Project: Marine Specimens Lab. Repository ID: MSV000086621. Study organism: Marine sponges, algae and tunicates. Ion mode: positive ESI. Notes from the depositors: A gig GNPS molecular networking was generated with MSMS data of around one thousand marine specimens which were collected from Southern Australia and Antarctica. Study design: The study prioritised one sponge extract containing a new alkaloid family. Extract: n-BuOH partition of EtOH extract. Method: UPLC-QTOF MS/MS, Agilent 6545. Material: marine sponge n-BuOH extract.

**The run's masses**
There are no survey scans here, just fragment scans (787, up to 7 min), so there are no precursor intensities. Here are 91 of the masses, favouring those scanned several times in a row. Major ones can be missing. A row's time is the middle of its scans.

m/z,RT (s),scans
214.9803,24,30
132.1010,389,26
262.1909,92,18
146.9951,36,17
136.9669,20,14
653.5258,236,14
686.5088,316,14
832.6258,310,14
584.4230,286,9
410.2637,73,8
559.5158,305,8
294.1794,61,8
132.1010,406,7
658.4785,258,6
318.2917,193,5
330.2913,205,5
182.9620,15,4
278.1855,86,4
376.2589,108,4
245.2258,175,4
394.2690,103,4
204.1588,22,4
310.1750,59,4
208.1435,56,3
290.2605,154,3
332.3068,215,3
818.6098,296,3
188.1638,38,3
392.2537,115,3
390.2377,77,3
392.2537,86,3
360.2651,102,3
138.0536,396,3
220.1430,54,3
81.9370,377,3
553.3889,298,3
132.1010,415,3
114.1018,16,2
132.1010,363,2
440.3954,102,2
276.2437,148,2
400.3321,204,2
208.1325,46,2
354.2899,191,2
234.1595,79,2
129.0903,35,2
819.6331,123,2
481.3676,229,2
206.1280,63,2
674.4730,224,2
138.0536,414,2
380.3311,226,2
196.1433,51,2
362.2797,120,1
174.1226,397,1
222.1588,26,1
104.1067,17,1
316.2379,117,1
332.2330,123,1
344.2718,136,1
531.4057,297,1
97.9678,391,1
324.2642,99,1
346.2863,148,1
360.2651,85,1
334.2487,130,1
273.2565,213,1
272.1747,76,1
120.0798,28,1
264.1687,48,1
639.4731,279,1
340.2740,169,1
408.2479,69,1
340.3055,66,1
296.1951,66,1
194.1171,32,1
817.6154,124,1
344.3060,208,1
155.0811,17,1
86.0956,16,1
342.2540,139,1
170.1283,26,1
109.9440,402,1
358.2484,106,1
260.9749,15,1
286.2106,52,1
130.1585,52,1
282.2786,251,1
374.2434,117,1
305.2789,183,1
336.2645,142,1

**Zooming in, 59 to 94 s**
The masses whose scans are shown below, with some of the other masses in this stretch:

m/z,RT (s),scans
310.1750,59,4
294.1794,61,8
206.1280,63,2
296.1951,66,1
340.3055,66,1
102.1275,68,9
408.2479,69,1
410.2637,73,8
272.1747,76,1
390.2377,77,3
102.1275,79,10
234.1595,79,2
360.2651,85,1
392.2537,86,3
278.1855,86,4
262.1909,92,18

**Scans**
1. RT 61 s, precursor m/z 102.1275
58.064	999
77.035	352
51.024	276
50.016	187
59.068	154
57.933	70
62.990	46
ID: Likely Triethylamine, CCN(CC)CC (C6H15N, [M+H]+). Estimated probability 0.74.
Peak formulas, by exact mass: 58.064: C3H8N+ (C3H8 lost)
Candidates for C6H15N [M+H]+, with the chance of each: Triethylamine, CCN(CC)CC: 74%; other: 26%

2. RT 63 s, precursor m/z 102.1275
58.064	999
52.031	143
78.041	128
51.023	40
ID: C6H16N+; most likely C6H15N as [M+H]+. No structure assigned. Estimated probability 0.96.
Peak formulas, by exact mass: 58.064: C3H8N+ (C3H8 lost)
Candidates for C6H15N [M+H]+, with the chance of each: Triethylamine, CCN(CC)CC: 30%; 1,3-Dimethylbutylamine, CC(C)CC(C)N: 10%; Dipropylamine, CCCNCCC: 10%; N,N-dimethylbutylamine, CCCCN(C)C: 8%; other: 42%

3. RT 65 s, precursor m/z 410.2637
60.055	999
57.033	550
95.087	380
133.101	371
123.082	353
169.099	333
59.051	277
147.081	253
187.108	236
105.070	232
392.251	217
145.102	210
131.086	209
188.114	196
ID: Fragments with one fitting formula: 133.101 C10H13+, 131.086 C10H11+, 123.082 C8H11O+, 105.070 C8H9+, 57.033 C3H5O+.

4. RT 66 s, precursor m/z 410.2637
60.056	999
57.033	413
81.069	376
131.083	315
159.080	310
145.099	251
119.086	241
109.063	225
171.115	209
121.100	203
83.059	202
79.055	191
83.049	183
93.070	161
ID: Fragments with one fitting formula: 119.086 C9H11+, 93.070 C7H9+, 79.055 C6H7+, 57.033 C3H5O+.

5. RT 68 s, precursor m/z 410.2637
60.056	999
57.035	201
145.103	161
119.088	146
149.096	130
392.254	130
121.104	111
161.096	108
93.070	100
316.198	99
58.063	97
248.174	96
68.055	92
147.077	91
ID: Mass differences fit H2O to 392.254. Fragments with one fitting formula: 93.070 C7H9+, 57.035 C3H5O+. Ranked ion formulas (unconfirmed): C21H36N3O5+ 0.36.

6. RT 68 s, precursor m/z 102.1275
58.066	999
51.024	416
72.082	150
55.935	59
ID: C6H16N+; most likely C6H15N as [M+H]+. No structure assigned. Estimated probability 0.97.
Peak formulas, by exact mass: 58.066: C3H8N+ (C3H8 lost); 72.082: C4H10N+ (C2H6 lost)
Candidates for C6H15N [M+H]+, with the chance of each: Triethylamine, CCN(CC)CC: 30%; Dipropylamine, CCCNCCC: 9%; hexylamine, CCCCCCN: 8%; N,N-dimethylbutylamine, CCCCN(C)C: 7%; other: 46%

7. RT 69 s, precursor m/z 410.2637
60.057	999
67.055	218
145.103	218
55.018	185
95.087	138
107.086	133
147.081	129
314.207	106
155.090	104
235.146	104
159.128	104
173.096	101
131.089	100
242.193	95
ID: Fragments with one fitting formula: 107.086 C8H11+, 95.087 C7H11+, 67.055 C5H7+, 55.018 C3H3O+.

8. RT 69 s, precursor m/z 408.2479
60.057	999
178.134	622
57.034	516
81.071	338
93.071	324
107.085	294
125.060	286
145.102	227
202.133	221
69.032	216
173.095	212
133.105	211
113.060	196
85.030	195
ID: Tentative composition C21H34N3O5+. Estimated probability 0.57.
Peak formulas, by exact mass: 57.034: C3H5O+; 81.071: C6H9+; 85.030: C4H5O2+; 93.071: C7H9+; 107.085: C8H11+; 113.060: C6H9O2+; 125.060: C7H9O2+; 145.102: C11H13+; 173.095: C12H13O+; 178.134: C10H16N3+; 202.133: C12H16N3+
Candidates for C21H33N3O5 [M+H]+, with the chance of each: CC12CCC3C(CC(O[N+](=O)[O-])C4CC(=NOCCN)CCC43C)C1CCC2=O: 37%; other: 63%

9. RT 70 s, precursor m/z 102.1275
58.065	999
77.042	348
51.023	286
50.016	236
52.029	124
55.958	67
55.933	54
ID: C6H16N+; most likely C6H15N as [M+H]+. No structure assigned. Estimated probability 0.86. Class: Organonitrogen compounds.
Peak formulas, by exact mass: 58.065: C3H8N+ (C3H8 lost)
Candidates, with the chance of each: Triethylamine, CCN(CC)CC as [M+H]+: 41%; trimethyl(propyl)azanium, CCC[N+](C)(C)C as [M]+: 6%; N,N-dimethylbutylamine, CCCCN(C)C as [M+H]+: 5%; hexylamine, CCCCCCN as [M+H]+: 3%; other: 45%

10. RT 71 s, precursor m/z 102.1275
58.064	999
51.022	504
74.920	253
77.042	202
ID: C6H16N+; most likely C6H15N as [M+H]+. No structure assigned. Estimated probability 0.92. Class: Organonitrogen compounds.
Peak formulas, by exact mass: 58.064: C3H8N+ (C3H8 lost)
Candidates, with the chance of each: Triethylamine, CCN(CC)CC as [M+H]+: 40%; trimethyl(propyl)azanium, CCC[N+](C)(C)C as [M]+: 22%; N,N-dimethylbutylamine, CCCCN(C)C as [M+H]+: 5%; diethyl(dimethyl)azanium, CC[N+](C)(C)CC as [M]+: 4%; other: 29%

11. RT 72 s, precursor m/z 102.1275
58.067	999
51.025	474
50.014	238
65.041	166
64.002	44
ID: Tentative composition C6H16N+. Much of the strong signal is not assigned to this ion.

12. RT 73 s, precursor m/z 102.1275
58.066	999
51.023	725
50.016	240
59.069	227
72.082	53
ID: Likely Triethylamine, CCN(CC)CC (C6H15N, [M+H]+).

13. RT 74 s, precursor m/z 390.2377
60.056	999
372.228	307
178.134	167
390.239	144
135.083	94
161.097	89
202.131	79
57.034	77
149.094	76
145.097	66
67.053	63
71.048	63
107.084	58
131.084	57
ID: Tentative composition C21H32N3O4+. Estimated probability 0.54.
Peak formulas, by exact mass: 57.034: C3H5O+; 67.053: C5H7+; 71.048: C4H7O+; 131.084: C10H11+; 145.097: C6H13N2O2+; 161.097: C11H13O+; 178.134: C10H16N3+; 372.228: C21H30N3O3+ (H2O lost); 390.239: C21H32N3O4+ (precursor)

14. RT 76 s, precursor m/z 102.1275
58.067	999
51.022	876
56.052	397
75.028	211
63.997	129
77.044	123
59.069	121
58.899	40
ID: Composition C6H16N+; not identified further. A better scan would help confirm this.

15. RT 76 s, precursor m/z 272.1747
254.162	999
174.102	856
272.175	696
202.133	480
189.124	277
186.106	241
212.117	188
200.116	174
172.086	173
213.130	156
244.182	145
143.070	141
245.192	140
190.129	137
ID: Tentative composition C16H22N3O+. Estimated probability 0.57.
Peak formulas, by exact mass: 172.086: C10H10N3+; 174.102: C10H12N3+ (C6H10O lost); 202.133: C12H16N3+ (C4H6O lost); 212.117: C13H14N3+ (C3H8O lost); 244.182: C15H22N3+ (CO lost); 272.175: C16H22N3O+ (precursor)

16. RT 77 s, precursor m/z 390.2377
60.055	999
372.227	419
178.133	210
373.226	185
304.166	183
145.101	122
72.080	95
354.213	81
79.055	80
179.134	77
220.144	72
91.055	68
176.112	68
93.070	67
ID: Tentative composition C21H32N3O4+. Estimated probability 0.54.
Peak formulas, by exact mass: 72.080: C4H10N+; 79.055: C6H7+; 91.055: C7H7+; 93.070: C7H9+; 145.101: C11H13+; 178.133: C10H16N3+; 220.144: C12H18N3O+; 304.166: C16H22N3O3+ (C5H10O lost); 372.227: C21H30N3O3+ (H2O lost)

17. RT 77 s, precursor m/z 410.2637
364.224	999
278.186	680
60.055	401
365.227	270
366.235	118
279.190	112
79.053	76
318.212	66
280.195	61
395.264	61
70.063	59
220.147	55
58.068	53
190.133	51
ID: Mass differences fit C2H6O to 364.224. Ranked ion formulas (unconfirmed): C21H36N3O5+ 0.11.

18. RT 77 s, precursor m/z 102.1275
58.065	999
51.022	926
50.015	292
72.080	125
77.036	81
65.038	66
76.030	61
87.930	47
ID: C6H16N+; most likely C6H15N as [M+H]+. No structure assigned.

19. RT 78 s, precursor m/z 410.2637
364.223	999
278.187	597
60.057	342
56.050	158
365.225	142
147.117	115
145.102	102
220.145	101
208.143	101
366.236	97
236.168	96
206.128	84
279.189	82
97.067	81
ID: Mass differences fit C2H6O to 364.223. Fragments with one fitting formula: 147.117 C11H15+, 56.050 C3H6N+.

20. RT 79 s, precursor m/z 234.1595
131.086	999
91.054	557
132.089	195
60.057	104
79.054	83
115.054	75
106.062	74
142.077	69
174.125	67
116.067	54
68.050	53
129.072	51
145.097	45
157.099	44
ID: Tentative composition C13H20N3O+. Estimated probability 0.54.
Peak formulas, by exact mass: 68.050: C4H6N+; 79.054: C6H7+; 91.054: C7H7+; 115.054: C9H7+; 131.086: C10H11+

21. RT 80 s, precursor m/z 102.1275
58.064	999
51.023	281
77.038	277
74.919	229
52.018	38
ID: C6H16N+; most likely C6H15N as [M+H]+. No structure assigned. Estimated probability 0.92.
Peak formulas, by exact mass: 58.064: C3H8N+ (C3H8 lost)
Candidates, with the chance of each: Triethylamine, CCN(CC)CC as [M+H]+: 40%; trimethyl(propyl)azanium, CCC[N+](C)(C)C as [M]+: 22%; N,N-dimethylbutylamine, CCCCN(C)C as [M+H]+: 5%; diethyl(dimethyl)azanium, CC[N+](C)(C)CC as [M]+: 4%; other: 29%

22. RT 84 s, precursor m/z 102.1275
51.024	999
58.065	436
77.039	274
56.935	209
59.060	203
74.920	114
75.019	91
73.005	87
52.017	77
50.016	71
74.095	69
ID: Composition C6H16N+; not identified further. A better scan would help confirm this.

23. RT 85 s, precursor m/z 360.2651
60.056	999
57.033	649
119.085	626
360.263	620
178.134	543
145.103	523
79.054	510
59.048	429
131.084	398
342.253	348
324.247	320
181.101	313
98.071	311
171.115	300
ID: Mass differences fit 2 H2O to 324.247. Fragments with one fitting formula: 119.085 C9H11+, 79.054 C6H7+, 59.048 C3H7O+, 57.033 C3H5O+. Ranked ion formulas (unconfirmed): C19H39NO3P+ 0.29.

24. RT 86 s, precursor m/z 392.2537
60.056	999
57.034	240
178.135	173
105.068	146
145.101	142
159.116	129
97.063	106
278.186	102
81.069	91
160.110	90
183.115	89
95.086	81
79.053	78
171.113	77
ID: Ranked ion formulas (unconfirmed): C21H34N3O4+ 0.53. If right, neutral C21H33N3O4, [M+H]+. Assuming C21H34N3O4+: peaks explained: 278.186 C15H24N3O2+, 183.115 C14H15+, 171.113 C8H15N2O2+, 159.116 C12H15+, 145.101 C11H13+, 105.068 C8H9+, 95.086 C7H11+, 81.069 C6H9+, 79.053 C6H7+, 57.034 C3H5O+.

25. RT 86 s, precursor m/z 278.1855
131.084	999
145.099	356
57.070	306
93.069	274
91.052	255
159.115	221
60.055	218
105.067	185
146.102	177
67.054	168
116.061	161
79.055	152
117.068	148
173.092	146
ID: Fragments with one fitting formula: 79.055 C6H7+, 57.070 C4H9+.

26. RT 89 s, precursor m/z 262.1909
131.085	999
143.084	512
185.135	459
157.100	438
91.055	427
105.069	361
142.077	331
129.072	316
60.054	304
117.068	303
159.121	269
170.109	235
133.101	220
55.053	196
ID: Fragments with one fitting formula: 133.101 C10H13+, 131.085 C10H11+, 91.055 C7H7+, 55.053 C4H7+. Often a marker: 91.055 (benzyl or tropylium); isomers are possible.

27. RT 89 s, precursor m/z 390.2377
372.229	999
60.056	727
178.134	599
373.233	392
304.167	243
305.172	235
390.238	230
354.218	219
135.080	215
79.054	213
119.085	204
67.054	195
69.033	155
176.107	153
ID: Mass differences fit H2O to 372.229, 2 H2O to 354.218. Ranked ion formulas (unconfirmed): C21H32N3O4+ 0.65. If right, neutral C21H31N3O4, [M+H]+. Assuming C21H32N3O4+: peaks explained: 372.229 C21H30N3O3+, 354.218 C21H28N3O2+, 305.172 C18H25O4+, 178.134 C10H16N3+, 176.107 C11H14NO+, 135.080 C9H11O+, 119.085 C9H11+, 79.054 C6H7+, 69.033 C4H5O+, 67.054 C5H7+.

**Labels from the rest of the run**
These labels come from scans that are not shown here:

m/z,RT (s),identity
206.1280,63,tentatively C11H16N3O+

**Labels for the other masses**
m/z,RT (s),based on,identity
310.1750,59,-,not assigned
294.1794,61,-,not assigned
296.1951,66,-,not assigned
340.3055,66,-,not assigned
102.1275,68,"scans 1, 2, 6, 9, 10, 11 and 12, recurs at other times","likely Triethylamine, C6H15N [M+H]+, usually a lab contaminant (perhaps background, or a peak's tail)"
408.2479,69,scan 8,tentatively C21H34N3O5+
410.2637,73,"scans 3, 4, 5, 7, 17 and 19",not assigned
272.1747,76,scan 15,tentatively C16H22N3O+
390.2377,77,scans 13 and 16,tentatively C21H32N3O4+
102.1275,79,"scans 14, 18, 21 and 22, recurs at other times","probably C6H15N [M+H]+ (perhaps background, or a peak's tail)"
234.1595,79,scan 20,tentatively C13H20N3O+
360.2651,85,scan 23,not assigned
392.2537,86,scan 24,not assigned
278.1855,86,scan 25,not assigned
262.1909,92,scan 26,not assigned